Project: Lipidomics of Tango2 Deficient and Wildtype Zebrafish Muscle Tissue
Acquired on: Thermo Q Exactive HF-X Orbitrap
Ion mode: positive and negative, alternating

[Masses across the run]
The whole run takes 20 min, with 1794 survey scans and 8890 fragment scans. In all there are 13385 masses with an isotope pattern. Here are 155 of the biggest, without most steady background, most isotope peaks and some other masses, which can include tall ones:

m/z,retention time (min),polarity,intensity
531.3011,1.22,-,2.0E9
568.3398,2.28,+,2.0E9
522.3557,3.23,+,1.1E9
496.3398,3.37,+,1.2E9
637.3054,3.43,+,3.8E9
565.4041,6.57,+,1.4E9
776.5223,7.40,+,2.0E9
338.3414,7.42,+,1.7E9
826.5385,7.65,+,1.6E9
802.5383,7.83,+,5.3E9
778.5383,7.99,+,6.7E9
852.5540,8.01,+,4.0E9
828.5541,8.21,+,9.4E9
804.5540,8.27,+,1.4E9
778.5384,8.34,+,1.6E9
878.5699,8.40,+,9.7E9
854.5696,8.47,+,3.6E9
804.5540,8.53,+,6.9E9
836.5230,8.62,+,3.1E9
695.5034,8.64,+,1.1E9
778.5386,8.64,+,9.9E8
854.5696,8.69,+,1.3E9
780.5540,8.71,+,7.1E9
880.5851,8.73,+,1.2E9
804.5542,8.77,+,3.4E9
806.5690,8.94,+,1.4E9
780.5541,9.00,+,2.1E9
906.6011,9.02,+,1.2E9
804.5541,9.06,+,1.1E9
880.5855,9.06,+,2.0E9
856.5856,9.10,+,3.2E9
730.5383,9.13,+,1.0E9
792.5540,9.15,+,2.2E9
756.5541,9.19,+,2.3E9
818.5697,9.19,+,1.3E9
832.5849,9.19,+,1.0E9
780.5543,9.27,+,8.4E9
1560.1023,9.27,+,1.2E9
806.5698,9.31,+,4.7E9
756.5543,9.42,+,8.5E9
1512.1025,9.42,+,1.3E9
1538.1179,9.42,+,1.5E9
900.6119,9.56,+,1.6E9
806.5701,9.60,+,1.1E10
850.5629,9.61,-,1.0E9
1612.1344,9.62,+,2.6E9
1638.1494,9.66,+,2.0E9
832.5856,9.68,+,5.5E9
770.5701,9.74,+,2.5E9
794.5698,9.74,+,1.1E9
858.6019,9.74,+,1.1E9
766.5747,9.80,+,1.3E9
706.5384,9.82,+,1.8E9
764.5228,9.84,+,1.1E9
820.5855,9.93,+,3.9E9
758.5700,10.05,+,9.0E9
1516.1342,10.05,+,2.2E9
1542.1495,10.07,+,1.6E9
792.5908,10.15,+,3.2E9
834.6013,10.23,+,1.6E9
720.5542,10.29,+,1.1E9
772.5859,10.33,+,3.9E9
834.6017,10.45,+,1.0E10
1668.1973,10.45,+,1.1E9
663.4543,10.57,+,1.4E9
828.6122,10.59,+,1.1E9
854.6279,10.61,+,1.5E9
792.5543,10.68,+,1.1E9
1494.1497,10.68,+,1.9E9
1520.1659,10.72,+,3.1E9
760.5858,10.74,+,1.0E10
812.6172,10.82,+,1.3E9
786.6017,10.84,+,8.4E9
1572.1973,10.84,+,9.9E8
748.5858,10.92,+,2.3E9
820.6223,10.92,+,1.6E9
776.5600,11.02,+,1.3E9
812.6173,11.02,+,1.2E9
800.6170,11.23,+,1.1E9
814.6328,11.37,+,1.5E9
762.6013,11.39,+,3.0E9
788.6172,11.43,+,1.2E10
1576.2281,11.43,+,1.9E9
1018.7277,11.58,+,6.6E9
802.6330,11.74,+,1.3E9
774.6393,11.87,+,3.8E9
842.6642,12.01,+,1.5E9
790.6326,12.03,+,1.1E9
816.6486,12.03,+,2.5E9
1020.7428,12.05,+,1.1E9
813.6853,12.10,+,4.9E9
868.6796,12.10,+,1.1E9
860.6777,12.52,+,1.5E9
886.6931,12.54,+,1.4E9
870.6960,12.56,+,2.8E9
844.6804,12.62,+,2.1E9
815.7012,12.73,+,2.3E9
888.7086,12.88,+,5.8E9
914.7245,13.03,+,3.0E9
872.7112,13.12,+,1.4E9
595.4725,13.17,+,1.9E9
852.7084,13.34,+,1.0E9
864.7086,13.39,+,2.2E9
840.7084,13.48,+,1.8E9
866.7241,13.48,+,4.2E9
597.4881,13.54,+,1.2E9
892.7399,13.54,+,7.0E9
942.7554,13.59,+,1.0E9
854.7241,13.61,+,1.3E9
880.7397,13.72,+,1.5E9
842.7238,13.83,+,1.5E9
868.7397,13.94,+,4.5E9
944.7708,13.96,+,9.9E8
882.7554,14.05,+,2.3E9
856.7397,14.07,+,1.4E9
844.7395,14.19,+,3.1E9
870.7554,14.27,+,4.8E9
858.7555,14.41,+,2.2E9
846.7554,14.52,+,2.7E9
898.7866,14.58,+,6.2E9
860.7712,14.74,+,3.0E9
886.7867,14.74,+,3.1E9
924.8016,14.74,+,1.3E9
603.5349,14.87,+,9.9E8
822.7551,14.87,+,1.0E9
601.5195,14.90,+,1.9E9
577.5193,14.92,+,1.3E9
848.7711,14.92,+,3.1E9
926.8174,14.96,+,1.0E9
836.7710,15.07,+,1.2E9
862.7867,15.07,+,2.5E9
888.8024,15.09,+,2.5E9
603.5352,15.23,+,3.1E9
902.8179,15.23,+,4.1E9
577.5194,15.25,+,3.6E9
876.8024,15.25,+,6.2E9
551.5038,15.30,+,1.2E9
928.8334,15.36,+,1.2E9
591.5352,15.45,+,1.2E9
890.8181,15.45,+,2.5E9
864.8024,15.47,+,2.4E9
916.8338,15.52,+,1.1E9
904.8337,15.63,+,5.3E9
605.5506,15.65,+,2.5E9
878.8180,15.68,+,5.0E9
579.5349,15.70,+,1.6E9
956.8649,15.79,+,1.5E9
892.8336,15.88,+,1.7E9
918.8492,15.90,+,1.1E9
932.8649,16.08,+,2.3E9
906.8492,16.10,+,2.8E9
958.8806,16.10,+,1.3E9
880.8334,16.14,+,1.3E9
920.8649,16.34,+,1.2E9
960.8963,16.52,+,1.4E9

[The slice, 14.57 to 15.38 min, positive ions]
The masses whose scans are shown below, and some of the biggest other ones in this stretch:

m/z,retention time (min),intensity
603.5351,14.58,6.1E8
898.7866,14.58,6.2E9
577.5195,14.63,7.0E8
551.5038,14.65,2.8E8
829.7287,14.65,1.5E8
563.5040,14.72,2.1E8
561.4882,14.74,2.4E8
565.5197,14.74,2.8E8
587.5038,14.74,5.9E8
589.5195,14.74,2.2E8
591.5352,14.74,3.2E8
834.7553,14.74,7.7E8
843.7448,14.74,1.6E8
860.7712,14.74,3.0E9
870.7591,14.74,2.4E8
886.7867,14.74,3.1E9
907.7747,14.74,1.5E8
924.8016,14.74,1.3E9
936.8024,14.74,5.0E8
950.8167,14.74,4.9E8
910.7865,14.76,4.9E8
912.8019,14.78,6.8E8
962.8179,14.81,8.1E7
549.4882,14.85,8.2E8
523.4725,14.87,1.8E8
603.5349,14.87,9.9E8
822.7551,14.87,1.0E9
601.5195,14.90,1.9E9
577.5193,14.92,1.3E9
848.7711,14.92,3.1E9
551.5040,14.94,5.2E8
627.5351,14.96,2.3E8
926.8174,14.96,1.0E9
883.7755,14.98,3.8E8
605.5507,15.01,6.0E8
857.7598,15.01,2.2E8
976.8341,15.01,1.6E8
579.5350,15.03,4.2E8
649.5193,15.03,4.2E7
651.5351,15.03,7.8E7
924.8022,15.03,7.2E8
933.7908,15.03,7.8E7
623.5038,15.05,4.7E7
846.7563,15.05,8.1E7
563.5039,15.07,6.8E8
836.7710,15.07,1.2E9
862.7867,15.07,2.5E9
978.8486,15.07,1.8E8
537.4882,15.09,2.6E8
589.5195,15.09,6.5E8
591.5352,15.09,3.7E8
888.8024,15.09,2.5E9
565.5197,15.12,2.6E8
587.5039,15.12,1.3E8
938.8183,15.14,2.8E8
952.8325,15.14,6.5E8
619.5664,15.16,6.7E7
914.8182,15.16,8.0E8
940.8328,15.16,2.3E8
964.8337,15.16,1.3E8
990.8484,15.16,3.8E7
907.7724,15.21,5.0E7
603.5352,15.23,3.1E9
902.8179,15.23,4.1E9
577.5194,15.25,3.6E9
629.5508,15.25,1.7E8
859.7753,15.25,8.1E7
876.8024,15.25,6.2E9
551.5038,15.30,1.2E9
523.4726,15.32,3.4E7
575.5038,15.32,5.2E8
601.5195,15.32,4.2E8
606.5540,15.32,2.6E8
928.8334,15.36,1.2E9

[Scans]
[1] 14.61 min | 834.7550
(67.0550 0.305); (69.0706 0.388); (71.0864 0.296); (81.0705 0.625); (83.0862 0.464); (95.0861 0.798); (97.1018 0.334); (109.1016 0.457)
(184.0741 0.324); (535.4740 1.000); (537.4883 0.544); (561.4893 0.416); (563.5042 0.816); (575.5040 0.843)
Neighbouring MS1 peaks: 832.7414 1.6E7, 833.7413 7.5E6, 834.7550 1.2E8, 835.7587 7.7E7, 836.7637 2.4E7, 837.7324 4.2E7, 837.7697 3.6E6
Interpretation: Fragment formulas: 575.5040 C37H67O4+, 535.4740 C34H63O4+. triacylglycerol; TG 49:2; C52H96O6; [M+NH4]+.

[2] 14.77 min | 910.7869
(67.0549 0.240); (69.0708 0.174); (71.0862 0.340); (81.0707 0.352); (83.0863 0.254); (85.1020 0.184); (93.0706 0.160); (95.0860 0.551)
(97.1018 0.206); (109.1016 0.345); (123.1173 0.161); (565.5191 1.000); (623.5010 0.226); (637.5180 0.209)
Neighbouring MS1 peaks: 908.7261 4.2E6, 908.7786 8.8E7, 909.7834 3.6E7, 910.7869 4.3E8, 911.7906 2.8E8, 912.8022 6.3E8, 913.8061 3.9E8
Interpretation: Assigned product ions: 109.1016 C8H13+, 95.0860 C7H11+, 81.0707 C6H9+. Composition C58H104NO6+; not identified further. Likely class: Glycerolipids.

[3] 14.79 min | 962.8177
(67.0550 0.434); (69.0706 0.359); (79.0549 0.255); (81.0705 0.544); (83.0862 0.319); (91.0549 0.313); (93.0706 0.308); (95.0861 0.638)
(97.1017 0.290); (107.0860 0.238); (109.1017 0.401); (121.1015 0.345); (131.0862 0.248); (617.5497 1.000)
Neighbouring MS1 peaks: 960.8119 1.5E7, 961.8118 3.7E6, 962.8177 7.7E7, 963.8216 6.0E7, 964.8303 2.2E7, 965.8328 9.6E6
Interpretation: Assigned product ions: 95.0861 C7H11+, 81.0705 C6H9+, 67.0550 C5H7+. Composition C62H108NO6+; not identified further. Likely class: Glycerolipids.

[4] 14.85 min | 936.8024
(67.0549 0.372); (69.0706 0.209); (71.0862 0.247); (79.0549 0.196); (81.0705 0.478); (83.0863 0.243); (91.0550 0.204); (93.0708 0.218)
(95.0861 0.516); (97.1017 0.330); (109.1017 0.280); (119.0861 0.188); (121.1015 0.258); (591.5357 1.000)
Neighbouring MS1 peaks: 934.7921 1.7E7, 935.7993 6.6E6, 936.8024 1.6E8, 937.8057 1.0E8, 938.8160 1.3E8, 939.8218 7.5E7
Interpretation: Assigned ions: 591.5357 C38H71O4+, 95.0861 C7H11+, 81.0705 C6H9+. Likely formula C60H102O6 ([M+NH4]+, ion C60H106NO6+). Likely class: Glycerolipids.

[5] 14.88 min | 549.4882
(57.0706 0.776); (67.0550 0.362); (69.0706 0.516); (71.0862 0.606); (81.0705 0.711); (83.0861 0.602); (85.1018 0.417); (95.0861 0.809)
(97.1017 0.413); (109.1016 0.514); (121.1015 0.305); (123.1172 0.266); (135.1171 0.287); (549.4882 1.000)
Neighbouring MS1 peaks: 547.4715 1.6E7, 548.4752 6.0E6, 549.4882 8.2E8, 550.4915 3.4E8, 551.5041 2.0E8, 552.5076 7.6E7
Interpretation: Assigned ions: 95.0861 C7H11+, 83.0861 C6H11+, 81.0705 C6H9+, 71.0862 C5H11+, 69.0706 C5H9+, 57.0706 C4H9+. Composition C35H65O4+; not identified further. Likely class: Glycerolipids.

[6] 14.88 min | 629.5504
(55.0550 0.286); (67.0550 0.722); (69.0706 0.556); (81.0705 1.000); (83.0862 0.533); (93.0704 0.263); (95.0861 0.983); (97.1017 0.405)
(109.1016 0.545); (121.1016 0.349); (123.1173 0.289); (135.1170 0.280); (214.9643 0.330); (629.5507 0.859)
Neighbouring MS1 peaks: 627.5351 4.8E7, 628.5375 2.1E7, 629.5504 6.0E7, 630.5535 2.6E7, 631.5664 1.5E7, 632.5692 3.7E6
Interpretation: Fragments: 95.0861 C7H11+, 81.0705 C6H9+, 67.0550 C5H7+. Tentative composition C41H73O4+.

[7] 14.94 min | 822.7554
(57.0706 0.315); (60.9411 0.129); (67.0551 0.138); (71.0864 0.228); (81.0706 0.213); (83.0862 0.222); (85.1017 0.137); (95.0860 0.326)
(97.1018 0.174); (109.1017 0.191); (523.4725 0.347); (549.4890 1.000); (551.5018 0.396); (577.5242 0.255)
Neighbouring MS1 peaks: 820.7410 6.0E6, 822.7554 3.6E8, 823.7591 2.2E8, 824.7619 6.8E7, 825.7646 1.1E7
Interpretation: Fragment formulas: 549.4890 C35H65O4+, 523.4725 C33H63O4+. [M+NH4]+ of TG 48:1, C51H96O6 (rule-based lipid annotation).

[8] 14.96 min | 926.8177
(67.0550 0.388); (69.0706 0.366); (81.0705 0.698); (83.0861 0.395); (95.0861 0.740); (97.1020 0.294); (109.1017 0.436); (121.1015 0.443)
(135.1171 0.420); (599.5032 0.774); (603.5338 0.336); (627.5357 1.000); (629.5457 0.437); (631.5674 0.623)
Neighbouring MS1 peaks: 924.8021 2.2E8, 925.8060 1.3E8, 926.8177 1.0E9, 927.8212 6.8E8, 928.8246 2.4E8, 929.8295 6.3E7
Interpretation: Assigned product ions: 631.5674 C41H75O4+, 627.5357 C41H71O4+, 121.1015 C9H13+, 109.1017 C8H13+, 95.0861 C7H11+, 81.0705 C6H9+. Lipid: TG 56:5 (C59H104O6, [M+NH4]+).

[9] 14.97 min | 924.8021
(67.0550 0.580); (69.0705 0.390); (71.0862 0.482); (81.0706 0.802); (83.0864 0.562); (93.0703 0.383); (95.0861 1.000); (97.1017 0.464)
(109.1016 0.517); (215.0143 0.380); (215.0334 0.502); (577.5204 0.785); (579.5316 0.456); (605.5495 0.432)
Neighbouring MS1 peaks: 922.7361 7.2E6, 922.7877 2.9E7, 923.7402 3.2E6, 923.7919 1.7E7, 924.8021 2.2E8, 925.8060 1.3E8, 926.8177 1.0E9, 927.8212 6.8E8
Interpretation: Fragment formulas: 577.5204 C37H69O4+, 95.0861 C7H11+, 81.0706 C6H9+. Tentative composition C59H106NO6+.

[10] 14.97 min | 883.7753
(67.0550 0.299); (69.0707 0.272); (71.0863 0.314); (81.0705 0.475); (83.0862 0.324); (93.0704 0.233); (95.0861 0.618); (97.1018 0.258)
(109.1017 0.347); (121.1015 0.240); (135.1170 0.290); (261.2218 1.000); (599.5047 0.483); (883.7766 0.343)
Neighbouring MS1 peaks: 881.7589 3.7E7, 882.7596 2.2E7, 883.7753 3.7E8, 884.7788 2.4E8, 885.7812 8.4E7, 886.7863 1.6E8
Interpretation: Peaks explained: 261.2218 C18H29O+, 95.0861 C7H11+. Likely formula C57H102O6 ([M+H]+, ion C57H103O6+). Likely class: Glycerolipids.

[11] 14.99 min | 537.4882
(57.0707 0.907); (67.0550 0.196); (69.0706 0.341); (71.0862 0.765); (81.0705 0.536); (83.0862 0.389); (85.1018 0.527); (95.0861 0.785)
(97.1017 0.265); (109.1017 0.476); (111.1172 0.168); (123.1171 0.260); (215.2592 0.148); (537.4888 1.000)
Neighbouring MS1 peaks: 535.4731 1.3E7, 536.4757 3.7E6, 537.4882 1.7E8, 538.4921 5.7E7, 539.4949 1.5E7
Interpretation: Assigned product ions: 95.0861 C7H11+, 57.0707 C4H9+. Composition C34H65O4+; not identified further. Likely class: Glycerolipids.

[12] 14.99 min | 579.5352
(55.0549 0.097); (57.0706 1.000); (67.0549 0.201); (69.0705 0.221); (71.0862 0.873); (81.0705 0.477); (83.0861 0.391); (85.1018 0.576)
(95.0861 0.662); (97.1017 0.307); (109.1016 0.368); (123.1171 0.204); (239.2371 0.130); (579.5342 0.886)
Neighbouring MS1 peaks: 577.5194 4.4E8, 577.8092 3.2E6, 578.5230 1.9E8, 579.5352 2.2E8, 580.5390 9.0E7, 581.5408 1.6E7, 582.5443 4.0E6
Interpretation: Fragment formulas: 71.0862 C5H11+, 57.0706 C4H9+. Composition C37H71O4+; not identified further.

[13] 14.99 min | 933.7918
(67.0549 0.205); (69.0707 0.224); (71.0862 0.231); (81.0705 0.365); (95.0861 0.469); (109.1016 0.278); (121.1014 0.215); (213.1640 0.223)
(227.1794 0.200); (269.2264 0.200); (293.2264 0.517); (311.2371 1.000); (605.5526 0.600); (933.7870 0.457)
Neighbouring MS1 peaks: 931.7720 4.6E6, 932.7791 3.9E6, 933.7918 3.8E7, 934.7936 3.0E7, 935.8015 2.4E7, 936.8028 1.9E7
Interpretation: Fragment formulas: 605.5526 C39H73O4+, 311.2371 C22H31O+. Tentative composition C61H105O6+.

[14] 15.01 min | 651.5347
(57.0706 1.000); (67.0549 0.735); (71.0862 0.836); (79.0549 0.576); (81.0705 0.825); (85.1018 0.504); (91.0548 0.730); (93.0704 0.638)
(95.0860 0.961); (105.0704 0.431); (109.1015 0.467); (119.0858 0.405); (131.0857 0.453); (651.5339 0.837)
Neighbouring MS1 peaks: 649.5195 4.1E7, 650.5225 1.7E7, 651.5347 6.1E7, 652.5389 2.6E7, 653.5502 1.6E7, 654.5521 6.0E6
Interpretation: Fragments: 95.0860 C7H11+, 91.0548 C7H7+, 81.0705 C6H9+, 71.0862 C5H11+, 67.0549 C5H7+, 57.0706 C4H9+. Tentative composition C43H71O4+.

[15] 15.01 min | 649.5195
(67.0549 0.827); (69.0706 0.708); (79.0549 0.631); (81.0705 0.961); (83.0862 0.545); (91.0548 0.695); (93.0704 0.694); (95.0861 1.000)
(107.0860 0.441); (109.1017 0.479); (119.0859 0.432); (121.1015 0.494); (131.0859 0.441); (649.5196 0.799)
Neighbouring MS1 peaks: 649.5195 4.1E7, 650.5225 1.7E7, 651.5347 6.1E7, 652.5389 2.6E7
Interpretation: Tentative composition C41H70NaO4+. Another ion of the same compound would help confirm this.

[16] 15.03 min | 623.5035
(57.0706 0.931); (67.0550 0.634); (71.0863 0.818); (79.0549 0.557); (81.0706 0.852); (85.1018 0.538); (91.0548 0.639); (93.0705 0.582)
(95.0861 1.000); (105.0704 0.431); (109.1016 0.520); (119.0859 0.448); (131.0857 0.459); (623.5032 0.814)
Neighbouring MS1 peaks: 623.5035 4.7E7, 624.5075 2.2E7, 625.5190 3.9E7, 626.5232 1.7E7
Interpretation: Fragments: 95.0861 C7H11+, 57.0706 C4H9+. Tentative composition C41H67O4+.

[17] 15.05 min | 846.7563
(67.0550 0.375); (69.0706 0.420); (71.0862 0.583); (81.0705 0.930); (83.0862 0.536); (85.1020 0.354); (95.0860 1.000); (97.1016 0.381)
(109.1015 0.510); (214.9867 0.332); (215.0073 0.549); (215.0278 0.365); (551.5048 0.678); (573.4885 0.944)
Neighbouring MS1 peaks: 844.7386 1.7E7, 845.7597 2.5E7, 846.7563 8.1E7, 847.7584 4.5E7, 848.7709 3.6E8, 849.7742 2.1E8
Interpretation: Fragment formulas: 573.4885 C37H65O4+, 95.0860 C7H11+. [M+NH4]+ of TG 50:3, C53H96O6 (rule-based lipid annotation).

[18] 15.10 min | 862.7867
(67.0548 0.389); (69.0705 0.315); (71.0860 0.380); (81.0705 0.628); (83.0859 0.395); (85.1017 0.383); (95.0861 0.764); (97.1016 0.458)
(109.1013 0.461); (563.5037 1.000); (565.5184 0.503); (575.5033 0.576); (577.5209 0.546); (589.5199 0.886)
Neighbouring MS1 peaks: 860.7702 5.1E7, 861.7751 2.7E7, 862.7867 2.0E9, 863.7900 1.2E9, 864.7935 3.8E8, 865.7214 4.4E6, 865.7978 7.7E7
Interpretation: Peaks explained: 589.5199 C38H69O4+, 577.5209 C37H69O4+, 563.5037 C36H67O4+, 109.1013 C8H13+, 95.0861 C7H11+, 81.0705 C6H9+. Lipid: TG 51:2 (C54H100O6, [M+NH4]+).

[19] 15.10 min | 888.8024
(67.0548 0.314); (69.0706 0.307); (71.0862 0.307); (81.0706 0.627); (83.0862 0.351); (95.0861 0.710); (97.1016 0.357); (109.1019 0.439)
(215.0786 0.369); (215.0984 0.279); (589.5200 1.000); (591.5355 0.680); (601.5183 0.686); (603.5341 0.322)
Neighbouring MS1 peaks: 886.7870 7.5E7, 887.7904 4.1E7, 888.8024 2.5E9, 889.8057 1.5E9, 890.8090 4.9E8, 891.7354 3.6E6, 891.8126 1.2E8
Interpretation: Peaks explained: 591.5355 C38H71O4+, 589.5200 C38H69O4+, 95.0861 C7H11+, 81.0706 C6H9+. Lipid: TG 53:3 (C56H102O6, [M+NH4]+).

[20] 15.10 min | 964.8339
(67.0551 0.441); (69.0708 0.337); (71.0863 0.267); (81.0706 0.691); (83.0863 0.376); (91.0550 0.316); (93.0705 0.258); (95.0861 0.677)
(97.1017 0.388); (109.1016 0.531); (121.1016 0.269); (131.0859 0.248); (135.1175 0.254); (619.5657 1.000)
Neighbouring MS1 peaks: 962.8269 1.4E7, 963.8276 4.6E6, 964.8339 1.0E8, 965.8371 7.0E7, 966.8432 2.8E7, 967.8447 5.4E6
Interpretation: Assigned product ions: 109.1016 C8H13+, 95.0861 C7H11+, 81.0706 C6H9+, 67.0551 C5H7+. Level 3: TG 59:7 | C62H106O6 | [M+NH4]+.

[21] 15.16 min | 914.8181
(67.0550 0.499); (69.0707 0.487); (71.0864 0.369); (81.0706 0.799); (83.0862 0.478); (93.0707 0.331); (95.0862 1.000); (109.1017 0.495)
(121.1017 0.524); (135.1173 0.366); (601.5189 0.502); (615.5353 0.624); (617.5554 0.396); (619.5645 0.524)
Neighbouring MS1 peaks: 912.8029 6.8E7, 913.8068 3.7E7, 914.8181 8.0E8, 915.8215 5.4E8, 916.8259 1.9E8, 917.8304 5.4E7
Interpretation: Assigned ions: 615.5353 C40H71O4+, 95.0862 C7H11+, 81.0706 C6H9+. Level 3: TG 55:4 | C58H104O6 | [M+NH4]+. Sum composition; the individual chains are not resolved.

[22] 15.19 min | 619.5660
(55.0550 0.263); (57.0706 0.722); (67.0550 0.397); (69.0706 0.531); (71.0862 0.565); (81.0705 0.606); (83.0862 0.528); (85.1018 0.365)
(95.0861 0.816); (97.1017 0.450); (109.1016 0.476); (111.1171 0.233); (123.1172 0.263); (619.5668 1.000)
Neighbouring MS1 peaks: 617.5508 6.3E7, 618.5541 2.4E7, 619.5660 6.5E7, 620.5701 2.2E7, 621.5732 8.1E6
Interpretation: Peaks explained: 95.0861 C7H11+, 57.0706 C4H9+. Likely formula C40H76O5 ([M+H-H2O]+, ion C40H75O4+). Likely class: Glycerolipids.

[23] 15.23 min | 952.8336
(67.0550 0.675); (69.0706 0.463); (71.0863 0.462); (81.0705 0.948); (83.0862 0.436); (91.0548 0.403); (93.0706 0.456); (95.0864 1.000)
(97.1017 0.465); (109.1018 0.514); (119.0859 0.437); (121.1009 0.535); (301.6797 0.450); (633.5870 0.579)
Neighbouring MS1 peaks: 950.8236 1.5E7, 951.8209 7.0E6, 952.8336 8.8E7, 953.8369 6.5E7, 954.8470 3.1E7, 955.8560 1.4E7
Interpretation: Assigned ions: 121.1009 C9H13+, 95.0864 C7H11+, 81.0705 C6H9+, 67.0550 C5H7+. Composition C61H110NO6+; not identified further. Likely class: Glycerolipids.

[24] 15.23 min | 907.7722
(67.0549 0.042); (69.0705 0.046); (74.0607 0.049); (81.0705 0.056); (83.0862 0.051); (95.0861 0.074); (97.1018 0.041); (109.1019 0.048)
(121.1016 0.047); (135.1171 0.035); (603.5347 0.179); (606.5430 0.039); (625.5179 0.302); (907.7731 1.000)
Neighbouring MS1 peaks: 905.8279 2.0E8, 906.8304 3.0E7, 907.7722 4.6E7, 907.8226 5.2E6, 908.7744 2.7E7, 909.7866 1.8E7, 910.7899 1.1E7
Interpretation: Fragments: 625.5179 C39H70NaO4+, 603.5347 C37H72NaO4+, 95.0861 C7H11+. Likely formula C57H104O6 ([M+Na]+, ion C57H104NaO6+). Likely class: Glycerolipids.

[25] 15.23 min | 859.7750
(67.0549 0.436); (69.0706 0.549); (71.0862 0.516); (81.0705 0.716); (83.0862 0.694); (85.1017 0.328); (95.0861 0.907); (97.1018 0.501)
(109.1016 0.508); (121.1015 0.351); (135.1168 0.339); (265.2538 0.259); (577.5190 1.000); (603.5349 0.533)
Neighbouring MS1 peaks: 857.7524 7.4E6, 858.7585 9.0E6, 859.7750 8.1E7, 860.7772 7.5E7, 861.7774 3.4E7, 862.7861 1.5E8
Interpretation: Fragments: 603.5349 C39H71O4+, 95.0861 C7H11+, 83.0862 C6H11+, 81.0705 C6H9+, 71.0862 C5H11+, 69.0706 C5H9+. Composition C55H103O6+; not identified further. Likely class: Glycerolipids.

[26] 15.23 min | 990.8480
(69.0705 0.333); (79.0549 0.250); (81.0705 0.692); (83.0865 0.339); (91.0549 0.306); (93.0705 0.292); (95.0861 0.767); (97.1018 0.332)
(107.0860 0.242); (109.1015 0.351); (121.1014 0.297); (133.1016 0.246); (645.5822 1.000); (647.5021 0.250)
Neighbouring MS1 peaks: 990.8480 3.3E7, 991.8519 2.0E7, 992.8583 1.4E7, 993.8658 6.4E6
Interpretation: Fragment formulas: 645.5822 C42H77O4+, 95.0861 C7H11+, 81.0705 C6H9+. Composition C64H112NO6+; not identified further. Likely class: Glycerolipids.

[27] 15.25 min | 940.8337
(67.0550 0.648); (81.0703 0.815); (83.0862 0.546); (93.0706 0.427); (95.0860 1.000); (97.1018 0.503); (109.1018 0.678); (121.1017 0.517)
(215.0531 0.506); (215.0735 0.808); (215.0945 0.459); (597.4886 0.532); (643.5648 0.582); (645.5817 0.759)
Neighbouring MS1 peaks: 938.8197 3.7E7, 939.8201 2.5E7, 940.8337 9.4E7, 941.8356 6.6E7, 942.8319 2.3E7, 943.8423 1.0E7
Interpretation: Composition C60H110NO6+; not identified further. Likely class: Glycerolipids.

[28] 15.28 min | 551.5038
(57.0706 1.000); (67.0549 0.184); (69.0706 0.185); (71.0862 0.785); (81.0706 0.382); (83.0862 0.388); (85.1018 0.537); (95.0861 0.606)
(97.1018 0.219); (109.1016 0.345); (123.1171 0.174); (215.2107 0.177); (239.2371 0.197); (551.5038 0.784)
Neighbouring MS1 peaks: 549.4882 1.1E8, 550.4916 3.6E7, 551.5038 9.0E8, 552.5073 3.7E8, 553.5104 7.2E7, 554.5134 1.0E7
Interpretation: Composition C35H67O4+; not identified further. Likely class: Glycerolipids.

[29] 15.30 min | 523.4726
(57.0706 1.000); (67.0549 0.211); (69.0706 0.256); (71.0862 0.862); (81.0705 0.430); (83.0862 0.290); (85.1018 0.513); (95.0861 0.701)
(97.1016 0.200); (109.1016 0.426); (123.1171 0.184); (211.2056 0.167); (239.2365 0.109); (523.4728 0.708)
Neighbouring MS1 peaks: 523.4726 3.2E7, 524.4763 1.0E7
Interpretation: Assigned product ions: 109.1016 C8H13+, 95.0861 C7H11+, 85.1018 C6H13+, 81.0705 C6H9+, 71.0862 C5H11+, 57.0706 C4H9+. Likely formula C33H64O5 ([M+H-H2O]+, ion C33H63O4+).

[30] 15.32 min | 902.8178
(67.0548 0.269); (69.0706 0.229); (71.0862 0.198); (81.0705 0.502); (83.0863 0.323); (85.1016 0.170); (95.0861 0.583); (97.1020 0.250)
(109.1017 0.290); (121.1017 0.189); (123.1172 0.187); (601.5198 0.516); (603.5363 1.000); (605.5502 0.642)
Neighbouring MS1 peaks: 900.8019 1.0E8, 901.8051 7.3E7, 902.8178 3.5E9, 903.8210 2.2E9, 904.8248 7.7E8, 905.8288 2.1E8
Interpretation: Elutes with scan 24, and together they fit one molecule, C57H104O6, as [M+Na]+ there and [M+NH4]+ here. Fragments: 603.5363 C39H71O4+, 601.5198 C39H69O4+, 95.0861 C7H11+, 81.0705 C6H9+. [M+NH4]+ of TG 54:3, C57H104O6 (rule-based lipid annotation). Only the total of carbons and double bonds is known.

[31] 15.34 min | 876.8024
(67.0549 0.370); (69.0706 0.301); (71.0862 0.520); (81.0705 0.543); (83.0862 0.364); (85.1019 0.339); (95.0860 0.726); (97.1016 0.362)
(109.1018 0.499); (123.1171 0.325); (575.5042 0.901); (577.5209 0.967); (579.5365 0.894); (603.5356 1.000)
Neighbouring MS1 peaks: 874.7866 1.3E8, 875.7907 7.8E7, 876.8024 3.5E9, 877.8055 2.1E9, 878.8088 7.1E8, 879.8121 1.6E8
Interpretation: Fragments: 603.5356 C39H71O4+, 577.5209 C37H69O4+. triacylglycerol; TG 52:2; C55H102O6; [M+NH4]+.

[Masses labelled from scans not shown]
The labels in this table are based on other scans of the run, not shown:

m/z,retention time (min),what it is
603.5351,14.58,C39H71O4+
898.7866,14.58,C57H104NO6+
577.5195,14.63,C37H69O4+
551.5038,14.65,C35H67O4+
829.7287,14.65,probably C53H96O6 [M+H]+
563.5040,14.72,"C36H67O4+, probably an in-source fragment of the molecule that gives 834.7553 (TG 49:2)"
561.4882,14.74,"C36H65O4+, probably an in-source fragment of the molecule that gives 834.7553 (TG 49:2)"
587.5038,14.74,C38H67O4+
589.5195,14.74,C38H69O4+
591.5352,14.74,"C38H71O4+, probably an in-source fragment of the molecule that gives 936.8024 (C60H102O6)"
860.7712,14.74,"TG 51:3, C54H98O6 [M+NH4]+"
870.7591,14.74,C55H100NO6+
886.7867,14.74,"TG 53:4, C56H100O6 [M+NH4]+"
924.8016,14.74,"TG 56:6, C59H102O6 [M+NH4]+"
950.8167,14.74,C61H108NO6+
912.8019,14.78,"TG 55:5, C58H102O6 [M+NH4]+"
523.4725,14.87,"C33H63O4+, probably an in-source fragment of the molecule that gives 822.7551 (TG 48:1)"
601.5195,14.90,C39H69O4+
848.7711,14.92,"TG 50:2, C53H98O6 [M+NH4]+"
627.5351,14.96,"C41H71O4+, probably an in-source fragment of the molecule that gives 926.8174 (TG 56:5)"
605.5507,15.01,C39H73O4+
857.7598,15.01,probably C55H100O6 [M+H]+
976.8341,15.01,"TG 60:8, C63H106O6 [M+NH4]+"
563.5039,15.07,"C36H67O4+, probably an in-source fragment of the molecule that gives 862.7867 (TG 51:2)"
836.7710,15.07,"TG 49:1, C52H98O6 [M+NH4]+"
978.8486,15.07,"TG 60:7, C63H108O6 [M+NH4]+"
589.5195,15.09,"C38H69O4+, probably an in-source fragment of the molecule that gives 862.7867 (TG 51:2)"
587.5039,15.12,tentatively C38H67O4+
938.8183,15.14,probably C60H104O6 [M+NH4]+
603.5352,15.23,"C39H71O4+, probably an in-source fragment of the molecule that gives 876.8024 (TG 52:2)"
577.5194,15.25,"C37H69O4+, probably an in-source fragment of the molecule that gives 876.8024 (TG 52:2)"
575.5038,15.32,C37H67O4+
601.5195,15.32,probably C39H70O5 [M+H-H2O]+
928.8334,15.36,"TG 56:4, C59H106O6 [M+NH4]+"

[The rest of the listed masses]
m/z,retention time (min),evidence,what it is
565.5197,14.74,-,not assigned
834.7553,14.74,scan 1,"TG 49:2, C52H96O6 [M+NH4]+"
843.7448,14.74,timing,probably [M+H]+ of the molecule that gives 860.7712 (TG 51:3)
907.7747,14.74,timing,probably [M+H]+ of the molecule that gives 924.8016 (TG 56:6)
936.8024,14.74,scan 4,probably C60H102O6 [M+NH4]+
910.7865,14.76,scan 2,C58H104NO6+
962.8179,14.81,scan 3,C62H108NO6+
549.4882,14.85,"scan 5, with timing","C35H65O4+, probably an in-source fragment of the molecule that gives 822.7551 (TG 48:1)"
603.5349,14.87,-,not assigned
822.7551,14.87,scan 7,"TG 48:1, C51H96O6 [M+NH4]+"
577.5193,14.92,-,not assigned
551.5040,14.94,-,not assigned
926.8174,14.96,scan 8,"TG 56:5, C59H104O6 [M+NH4]+"
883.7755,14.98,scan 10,probably C57H102O6 [M+H]+
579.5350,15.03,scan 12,C37H71O4+
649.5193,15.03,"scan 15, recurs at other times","tentatively C41H70NaO4+ (perhaps background, or a peak's tail)"
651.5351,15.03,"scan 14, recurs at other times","tentatively C43H71O4+ (perhaps background, or a peak's tail)"
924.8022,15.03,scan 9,tentatively C59H106NO6+
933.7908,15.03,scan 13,tentatively C61H105O6+
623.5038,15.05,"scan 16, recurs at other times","tentatively C41H67O4+ (perhaps background, or a peak's tail)"
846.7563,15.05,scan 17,"TG 50:3, C53H96O6 [M+NH4]+"
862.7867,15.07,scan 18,"TG 51:2, C54H100O6 [M+NH4]+"
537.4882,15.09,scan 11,C34H65O4+
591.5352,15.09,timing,probably an in-source fragment of the molecule that gives 888.8024 (TG 53:3)
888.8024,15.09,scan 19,"TG 53:3, C56H102O6 [M+NH4]+"
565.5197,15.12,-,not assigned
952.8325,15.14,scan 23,C61H110NO6+
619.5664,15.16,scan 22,probably C40H76O5 [M+H-H2O]+
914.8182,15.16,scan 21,"TG 55:4, C58H104O6 [M+NH4]+"
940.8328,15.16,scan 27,C60H110NO6+
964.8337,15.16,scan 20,"TG 59:7, C62H106O6 [M+NH4]+"
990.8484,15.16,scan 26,C64H112NO6+
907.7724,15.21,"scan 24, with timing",probably [M+Na]+ of the molecule that gives 902.8179 (TG 54:3)
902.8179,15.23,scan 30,"TG 54:3, C57H104O6 [M+NH4]+"
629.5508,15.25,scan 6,tentatively C41H73O4+
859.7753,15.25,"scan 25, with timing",probably [M+H]+ of the molecule that gives 876.8024 (TG 52:2)
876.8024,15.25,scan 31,"TG 52:2, C55H102O6 [M+NH4]+"
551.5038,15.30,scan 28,C35H67O4+
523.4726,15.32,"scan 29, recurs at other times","probably C33H64O5 [M+H-H2O]+ (perhaps background, or a peak's tail)"
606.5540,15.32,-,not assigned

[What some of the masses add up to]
- At 14.74 min, 3 masses probably come from one molecule, TG 49:2 (C52H96O6): 834.7553 [M+NH4]+, 561.4882 fragment and 563.5040 fragment.
- At 14.74 min, 2 masses probably come from one molecule, TG 51:3 (C54H98O6): 860.7712 [M+NH4]+ and 843.7448 [M+H]+.
- At 14.74 min, 2 masses probably come from one molecule, TG 56:6 (C59H102O6): 924.8016 [M+NH4]+ and 907.7747 [M+H]+.
- At 14.74 min, 2 masses probably come from one molecule, C60H102O6: 936.8024 [M+NH4]+ and 591.5352 fragment.
- At 14.87 min, 3 masses probably come from one molecule, TG 48:1 (C51H96O6): 822.7551 [M+NH4]+, 523.4725 fragment and 549.4882 fragment.
- At 14.96 min, 2 masses probably come from one molecule, TG 56:5 (C59H104O6): 926.8174 [M+NH4]+ and 627.5351 fragment.
- At 15.07 min, 3 masses probably come from one molecule, TG 51:2 (C54H100O6): 862.7867 [M+NH4]+, 563.5039 fragment and 589.5195 fragment.
- At 15.09 min, 2 masses probably come from one molecule, TG 53:3 (C56H102O6): 888.8024 [M+NH4]+ and 591.5352 fragment.
- At 15.23 min, 2 masses probably come from one molecule, TG 54:3 (C57H104O6): 902.8179 [M+NH4]+ and 907.7724 [M+Na]+.
- At 15.25 min, 4 masses probably come from one molecule, TG 52:2 (C55H102O6): 876.8024 [M+NH4]+, 859.7753 [M+H]+, 577.5194 fragment and 603.5352 fragment.